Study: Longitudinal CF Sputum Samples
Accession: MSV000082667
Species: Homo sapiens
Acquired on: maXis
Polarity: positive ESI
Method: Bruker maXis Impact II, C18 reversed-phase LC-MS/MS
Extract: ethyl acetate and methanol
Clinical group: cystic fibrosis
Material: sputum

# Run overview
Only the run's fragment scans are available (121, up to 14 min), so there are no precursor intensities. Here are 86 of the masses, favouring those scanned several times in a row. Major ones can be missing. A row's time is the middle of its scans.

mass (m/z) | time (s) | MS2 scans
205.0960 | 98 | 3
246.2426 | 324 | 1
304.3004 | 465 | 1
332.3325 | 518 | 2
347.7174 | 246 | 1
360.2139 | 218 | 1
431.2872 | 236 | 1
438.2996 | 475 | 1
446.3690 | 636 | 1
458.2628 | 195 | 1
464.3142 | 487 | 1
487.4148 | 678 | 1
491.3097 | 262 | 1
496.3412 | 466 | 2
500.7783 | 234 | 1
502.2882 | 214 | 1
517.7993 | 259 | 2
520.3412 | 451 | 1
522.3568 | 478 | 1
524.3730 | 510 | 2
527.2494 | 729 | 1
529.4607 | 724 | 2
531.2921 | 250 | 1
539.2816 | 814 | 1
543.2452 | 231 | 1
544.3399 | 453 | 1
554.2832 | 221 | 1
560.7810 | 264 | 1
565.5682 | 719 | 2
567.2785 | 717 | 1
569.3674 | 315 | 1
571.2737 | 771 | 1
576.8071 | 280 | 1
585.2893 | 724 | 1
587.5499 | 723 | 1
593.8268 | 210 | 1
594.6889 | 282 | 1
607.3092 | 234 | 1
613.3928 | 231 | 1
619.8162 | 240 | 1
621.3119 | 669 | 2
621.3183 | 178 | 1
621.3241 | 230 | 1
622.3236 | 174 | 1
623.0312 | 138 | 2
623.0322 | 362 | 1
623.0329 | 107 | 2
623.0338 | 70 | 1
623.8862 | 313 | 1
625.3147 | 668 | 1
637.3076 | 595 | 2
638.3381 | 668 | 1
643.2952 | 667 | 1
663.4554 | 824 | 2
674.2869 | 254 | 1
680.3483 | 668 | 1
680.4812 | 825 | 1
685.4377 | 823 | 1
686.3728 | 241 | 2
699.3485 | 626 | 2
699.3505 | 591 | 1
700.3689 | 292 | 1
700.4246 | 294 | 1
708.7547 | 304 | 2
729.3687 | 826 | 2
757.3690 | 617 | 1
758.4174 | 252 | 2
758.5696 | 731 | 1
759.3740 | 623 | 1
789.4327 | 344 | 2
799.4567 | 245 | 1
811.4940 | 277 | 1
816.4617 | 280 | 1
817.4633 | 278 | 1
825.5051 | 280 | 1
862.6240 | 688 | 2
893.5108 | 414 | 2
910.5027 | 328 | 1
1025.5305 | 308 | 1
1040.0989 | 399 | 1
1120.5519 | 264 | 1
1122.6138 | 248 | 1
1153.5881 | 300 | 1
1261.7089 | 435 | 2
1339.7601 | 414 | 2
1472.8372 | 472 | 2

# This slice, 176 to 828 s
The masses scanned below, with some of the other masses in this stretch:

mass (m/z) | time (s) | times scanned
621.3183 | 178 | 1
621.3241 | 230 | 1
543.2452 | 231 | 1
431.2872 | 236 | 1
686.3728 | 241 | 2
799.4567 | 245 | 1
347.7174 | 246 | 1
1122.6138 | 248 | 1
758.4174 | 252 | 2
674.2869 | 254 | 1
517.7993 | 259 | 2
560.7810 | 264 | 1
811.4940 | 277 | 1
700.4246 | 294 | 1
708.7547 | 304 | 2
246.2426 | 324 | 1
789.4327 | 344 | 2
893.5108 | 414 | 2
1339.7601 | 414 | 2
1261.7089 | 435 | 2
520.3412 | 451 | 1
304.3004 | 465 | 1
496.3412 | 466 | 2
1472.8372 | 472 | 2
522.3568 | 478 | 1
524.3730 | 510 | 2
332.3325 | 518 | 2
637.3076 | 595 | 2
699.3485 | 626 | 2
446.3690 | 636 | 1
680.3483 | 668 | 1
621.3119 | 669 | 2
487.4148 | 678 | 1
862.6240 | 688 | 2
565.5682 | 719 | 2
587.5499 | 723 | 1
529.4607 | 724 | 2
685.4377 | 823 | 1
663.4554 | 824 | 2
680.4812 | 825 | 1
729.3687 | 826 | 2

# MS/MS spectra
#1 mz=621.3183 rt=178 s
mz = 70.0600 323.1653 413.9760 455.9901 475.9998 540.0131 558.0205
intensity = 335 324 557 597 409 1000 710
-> Ion formula probably C27H46N6NaO9+. Another ion of the same compound would help confirm this. Some main peaks are unassigned, so the spectrum may be mixed.

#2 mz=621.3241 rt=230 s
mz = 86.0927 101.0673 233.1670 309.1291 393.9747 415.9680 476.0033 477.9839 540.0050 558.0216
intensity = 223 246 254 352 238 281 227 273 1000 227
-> Ion formula probably C29H45N6O9+. This scan alone may not settle the call. Some main peaks are unassigned, so the spectrum may be mixed.

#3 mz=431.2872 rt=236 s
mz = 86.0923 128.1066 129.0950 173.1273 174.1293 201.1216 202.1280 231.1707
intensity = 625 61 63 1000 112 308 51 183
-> C20H39N4O6+; most likely C20H38N4O6 as [M+H]+. No structure assigned.
Assigned peaks:
- 231.1707: C11H23N2O3+
- 201.1216: C9H17N2O3+
- 173.1273: C8H17N2O2+
- 128.1066: C7H14NO+

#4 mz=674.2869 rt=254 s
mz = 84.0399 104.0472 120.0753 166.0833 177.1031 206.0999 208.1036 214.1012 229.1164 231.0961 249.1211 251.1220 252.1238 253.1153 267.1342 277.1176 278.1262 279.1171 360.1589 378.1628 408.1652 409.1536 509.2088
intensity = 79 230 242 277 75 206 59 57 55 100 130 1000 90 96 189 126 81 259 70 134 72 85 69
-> C32H44N5O9S+; most likely C32H43N5O9S as [M+H]+. No structure assigned. Likely class: Carboxylic acids and derivatives.
Ranked candidates for C32H43N5O9S [M+H]+:
- CSCCC(N)C(=O)NC(Cc1ccccc1)C(=O)NC(CCC(=O)O)C(=O)NC(C(=O)NC(Cc1ccccc1)C(=O)O)C(C)O (in silico) 0.18
- not listed 0.82
Assigned peaks:
- 277.1176: C14H17N2O4+
- 177.1031: C10H13N2O+
- 120.0753: C3H10N3O2+

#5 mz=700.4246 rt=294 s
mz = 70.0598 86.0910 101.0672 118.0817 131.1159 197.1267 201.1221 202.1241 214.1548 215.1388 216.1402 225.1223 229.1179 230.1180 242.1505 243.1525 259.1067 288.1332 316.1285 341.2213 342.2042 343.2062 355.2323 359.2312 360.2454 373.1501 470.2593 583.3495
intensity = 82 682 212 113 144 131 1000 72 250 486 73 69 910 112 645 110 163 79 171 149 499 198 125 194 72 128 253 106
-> C32H58N7O10+; most likely C32H57N7O10 as [M+H]+. No structure assigned. Likely class: Carboxylic acids and derivatives.
Assigned peaks:
- 341.2213: C21H29N2O2+
- 288.1332: C15H18N3O3+
- 259.1067: C14H15N2O3+
- 242.1505: C11H20N3O3+
- 225.1223: C11H17N2O3+
- 215.1388: C10H19N2O3+
- 214.1548: C10H20N3O2+
- 201.1221: C9H17N2O3+

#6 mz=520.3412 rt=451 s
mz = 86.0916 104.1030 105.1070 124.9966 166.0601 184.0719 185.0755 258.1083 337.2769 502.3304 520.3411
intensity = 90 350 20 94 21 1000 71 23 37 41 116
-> C26H51NO7P+; most likely C26H50NO7P as [M+H]+. No structure assigned. Likely class: Glycerophospholipids.
Assigned peaks:
- 520.3411: C26H51NO7P+ precursor
- 502.3304: C26H49NO6P+
- 184.0719: C5H15NO4P+

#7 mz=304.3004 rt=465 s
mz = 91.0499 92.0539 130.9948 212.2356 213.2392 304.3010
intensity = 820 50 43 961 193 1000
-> [M]+ of C21H38N: Benzododecinium, CCCCCCCCCCCC[N+](C)(C)Cc1ccccc1, or an isomer much like it.

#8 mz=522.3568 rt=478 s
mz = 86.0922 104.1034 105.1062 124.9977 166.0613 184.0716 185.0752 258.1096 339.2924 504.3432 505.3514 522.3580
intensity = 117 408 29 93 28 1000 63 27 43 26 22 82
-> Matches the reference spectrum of LPC 18:1: C26H52NO7P, ion [M+H]+. Class: lysophosphatidylcholine.
Assigned peaks:
- 522.3580: C26H53NO7P+ precursor
- 504.3432: C26H51NO6P+
- 184.0716: C5H15NO4P+
- 166.0613: C5H13NO3P+

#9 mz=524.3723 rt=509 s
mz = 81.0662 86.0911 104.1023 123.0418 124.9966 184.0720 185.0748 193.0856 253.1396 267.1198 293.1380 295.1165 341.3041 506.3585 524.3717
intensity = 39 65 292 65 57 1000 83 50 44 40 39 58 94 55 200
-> The ion is C26H55NO7P+. Likely class: Glycerophospholipids.
Assigned peaks:
- 524.3717: C26H55NO7P+ precursor
- 506.3585: C26H53NO6P+
- 341.3041: C21H41O3+
- 193.0856: C11H13O3+
- 184.0720: C5H15NO4P+

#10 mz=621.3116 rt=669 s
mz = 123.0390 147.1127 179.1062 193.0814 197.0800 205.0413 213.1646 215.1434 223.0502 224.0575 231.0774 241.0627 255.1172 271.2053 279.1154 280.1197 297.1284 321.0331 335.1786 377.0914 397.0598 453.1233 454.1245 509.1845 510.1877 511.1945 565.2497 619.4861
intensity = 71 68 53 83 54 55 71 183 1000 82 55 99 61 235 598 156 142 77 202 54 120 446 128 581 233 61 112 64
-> C33H51O7P2+; most likely C33H50O7P2 as [M+H]+. No structure assigned. Likely class: Benzene and substituted derivatives.
Assigned peaks:
- 565.2497: C29H43O7P2+
- 509.1845: C25H35O7P2+
- 453.1233: C21H27O7P2+
- 397.0598: C17H19O7P2+
- 377.0914: C15H23O7P2+
- 297.1284: C22H17O+
- 271.2053: C19H27O+
- 255.1172: C20H15+
- 231.0774: C10H16O4P+
- 215.1434: C15H19O+
- 213.1646: C16H21+
- 197.0800: C10H13O4+
- 179.1062: C11H15O2+

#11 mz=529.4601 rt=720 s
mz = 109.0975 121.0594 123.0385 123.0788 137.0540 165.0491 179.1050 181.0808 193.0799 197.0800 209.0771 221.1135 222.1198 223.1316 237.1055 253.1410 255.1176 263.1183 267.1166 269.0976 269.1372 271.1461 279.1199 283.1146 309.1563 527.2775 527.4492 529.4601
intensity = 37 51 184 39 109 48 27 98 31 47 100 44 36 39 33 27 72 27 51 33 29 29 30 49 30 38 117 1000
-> Ion formula probably C33H62NaO3+. Another ion of the same compound would help confirm this.

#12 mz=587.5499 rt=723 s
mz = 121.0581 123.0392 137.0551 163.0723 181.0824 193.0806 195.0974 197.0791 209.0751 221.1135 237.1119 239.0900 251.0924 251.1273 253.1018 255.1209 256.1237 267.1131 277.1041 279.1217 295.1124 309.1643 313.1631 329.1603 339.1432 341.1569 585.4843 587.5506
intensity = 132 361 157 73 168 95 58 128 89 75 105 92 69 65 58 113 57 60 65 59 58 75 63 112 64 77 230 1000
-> Ion formula probably C36H72N2NaO2+. Another ion of the same compound would help confirm this.

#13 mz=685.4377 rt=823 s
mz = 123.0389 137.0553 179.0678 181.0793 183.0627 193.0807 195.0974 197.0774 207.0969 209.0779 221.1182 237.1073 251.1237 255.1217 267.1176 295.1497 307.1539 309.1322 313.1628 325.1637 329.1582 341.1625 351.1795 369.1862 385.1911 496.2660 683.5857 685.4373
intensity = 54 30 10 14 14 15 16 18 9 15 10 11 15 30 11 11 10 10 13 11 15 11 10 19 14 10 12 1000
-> Ion formula probably C42H63NaO4P+. Another ion of the same compound would help confirm this.

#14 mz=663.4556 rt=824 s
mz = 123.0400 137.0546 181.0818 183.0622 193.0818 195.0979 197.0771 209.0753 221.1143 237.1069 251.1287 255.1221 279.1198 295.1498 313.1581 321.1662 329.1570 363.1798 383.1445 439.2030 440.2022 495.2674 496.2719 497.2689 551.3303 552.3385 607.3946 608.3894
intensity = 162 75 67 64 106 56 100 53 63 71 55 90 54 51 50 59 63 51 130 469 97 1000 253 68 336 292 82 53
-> [M+H]+ of C42H63O4P; a weak lead is Tris(2,4-di-tert-butylphenyl)phosphate, CC(C)(C)c1ccc(OP(=O)(Oc2ccc(C(C)(C)C)cc2C(C)(C)C)Oc2ccc(C(C)(C)C)cc2C(C)(C)C)c(C(C)(C)C)c1 or something close to it. This scan alone may not settle the call.
Ranked candidates for C42H63O4P [M+H]+:
- Tris(2,4-di-tert-butylphenyl)phosphate, CC(C)(C)c1ccc(OP(=O)(Oc2ccc(C(C)(C)C)cc2C(C)(C)C)Oc2ccc(C(C)(C)C)cc2C(C)(C)C)c(C(C)(C)C)c1 0.23
- tris(2,5-ditert-butylphenyl) phosphate, CC(C)(C)c1ccc(C(C)(C)C)c(OP(=O)(Oc2cc(C(C)(C)C)ccc2C(C)(C)C)Oc2cc(C(C)(C)C)ccc2C(C)(C)C)c1 0.03
- tris(2,3-ditert-butylphenyl) phosphate, CC(C)(C)c1cccc(OP(=O)(Oc2cccc(C(C)(C)C)c2C(C)(C)C)Oc2cccc(C(C)(C)C)c2C(C)(C)C)c1C(C)(C)C 0.03
- not listed 0.71
Assigned peaks:
- 607.3946: C38H56O4P+
- 551.3303: C34H48O4P+
- 495.2674: C30H40O4P+
- 439.2030: C26H32O4P+
- 295.1498: C23H19+

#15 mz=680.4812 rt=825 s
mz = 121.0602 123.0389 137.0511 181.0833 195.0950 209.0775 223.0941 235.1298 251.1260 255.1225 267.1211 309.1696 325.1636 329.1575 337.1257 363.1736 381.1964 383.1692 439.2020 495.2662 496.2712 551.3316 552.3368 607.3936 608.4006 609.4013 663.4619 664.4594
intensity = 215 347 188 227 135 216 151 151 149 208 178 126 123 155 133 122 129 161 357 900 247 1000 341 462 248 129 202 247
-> Comes out with scan 14, and the two masses fit one molecule, C42H63O4P, as [M+H]+ there and [M+NH4]+ here. Likely Tris(2,4-di-tert-butylphenyl)phosphate, CC(C)(C)c1ccc(OP(=O)(Oc2ccc(C(C)(C)C)cc2C(C)(C)C)Oc2ccc(C(C)(C)C)cc2C(C)(C)C)c(C(C)(C)C)c1 (C42H63O4P, [M+NH4]+). Likely class: Organic phosphoric acids and derivatives. This scan alone may not settle the call.
Ranked candidates for C42H63O4P [M+NH4]+:
- Tris(2,4-di-tert-butylphenyl)phosphate, CC(C)(C)c1ccc(OP(=O)(Oc2ccc(C(C)(C)C)cc2C(C)(C)C)Oc2ccc(C(C)(C)C)cc2C(C)(C)C)c(C(C)(C)C)c1 0.75
- not listed 0.25
Assigned peaks:
- 609.4013: C38H58O4P+
- 607.3936: C38H56O4P+
- 551.3316: C34H48O4P+
- 495.2662: C30H40O4P+
- 439.2020: C26H32O4P+

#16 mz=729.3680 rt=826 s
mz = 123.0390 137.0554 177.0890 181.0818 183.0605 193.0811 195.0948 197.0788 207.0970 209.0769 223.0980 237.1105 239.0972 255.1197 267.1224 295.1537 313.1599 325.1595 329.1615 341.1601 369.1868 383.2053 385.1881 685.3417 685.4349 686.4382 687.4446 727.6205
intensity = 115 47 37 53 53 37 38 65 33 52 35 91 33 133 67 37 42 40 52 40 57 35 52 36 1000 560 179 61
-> Ion formula probably C37H53N4O11+. This spectrum alone may not be enough to confirm it. Some main peaks are unassigned, so the spectrum may be mixed.

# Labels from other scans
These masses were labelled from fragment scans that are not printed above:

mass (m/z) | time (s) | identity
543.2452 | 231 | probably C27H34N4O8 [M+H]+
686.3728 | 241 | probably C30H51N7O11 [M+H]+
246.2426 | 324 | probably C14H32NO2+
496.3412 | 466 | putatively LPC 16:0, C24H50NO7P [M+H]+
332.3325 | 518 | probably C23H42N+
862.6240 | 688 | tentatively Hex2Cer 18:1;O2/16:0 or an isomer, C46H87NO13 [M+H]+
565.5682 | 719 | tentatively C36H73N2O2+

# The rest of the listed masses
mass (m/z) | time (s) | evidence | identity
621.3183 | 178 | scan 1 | tentatively C27H46N6NaO9+ (the spectrum may be mixed)
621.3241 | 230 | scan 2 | tentatively C29H45N6O9+ (the spectrum may be mixed)
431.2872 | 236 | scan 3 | probably C20H38N4O6 [M+H]+
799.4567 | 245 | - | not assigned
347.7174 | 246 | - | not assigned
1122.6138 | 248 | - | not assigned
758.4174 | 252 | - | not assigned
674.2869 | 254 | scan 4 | probably C32H43N5O9S [M+H]+
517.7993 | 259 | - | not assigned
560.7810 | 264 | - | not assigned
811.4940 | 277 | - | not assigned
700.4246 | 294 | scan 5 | probably C32H57N7O10 [M+H]+
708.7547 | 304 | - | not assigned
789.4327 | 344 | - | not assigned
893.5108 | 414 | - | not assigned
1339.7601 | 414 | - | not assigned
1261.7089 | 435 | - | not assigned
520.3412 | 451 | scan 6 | probably C26H50NO7P [M+H]+
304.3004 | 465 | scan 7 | likely Benzododecinium or an isomer, C21H38N [M]+, usually a lab contaminant
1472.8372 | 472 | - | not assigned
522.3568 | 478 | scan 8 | putatively LPC 18:1, C26H52NO7P [M+H]+
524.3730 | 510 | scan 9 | C26H55NO7P+
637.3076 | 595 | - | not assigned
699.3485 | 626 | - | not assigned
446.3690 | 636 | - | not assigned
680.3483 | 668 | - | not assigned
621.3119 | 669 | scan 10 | probably C33H50O7P2 [M+H]+
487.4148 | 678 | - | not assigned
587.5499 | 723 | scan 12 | tentatively C36H72N2NaO2+
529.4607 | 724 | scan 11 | tentatively C33H62NaO3+
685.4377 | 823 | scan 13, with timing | probably [M+Na]+ of the molecule that gives 680.4812 (likely Tris(2,4-di-tert-butylphenyl)phosphate), usually a lab contaminant
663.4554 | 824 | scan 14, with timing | probably [M+H]+ of the molecule that gives 680.4812 (likely Tris(2,4-di-tert-butylphenyl)phosphate), usually a lab contaminant
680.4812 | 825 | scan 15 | likely Tris(2,4-di-tert-butylphenyl)phosphate, C42H63O4P [M+NH4]+, usually a lab contaminant
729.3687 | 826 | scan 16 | tentatively C37H53N4O11+ (the spectrum may be mixed)

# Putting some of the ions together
- At 825 s, 3 masses probably come from one molecule, likely Tris(2,4-di-tert-butylphenyl)phosphate (C42H63O4P), usually a lab contaminant: 680.4812 [M+NH4]+, 663.4554 [M+H]+ and 685.4377 [M+Na]+.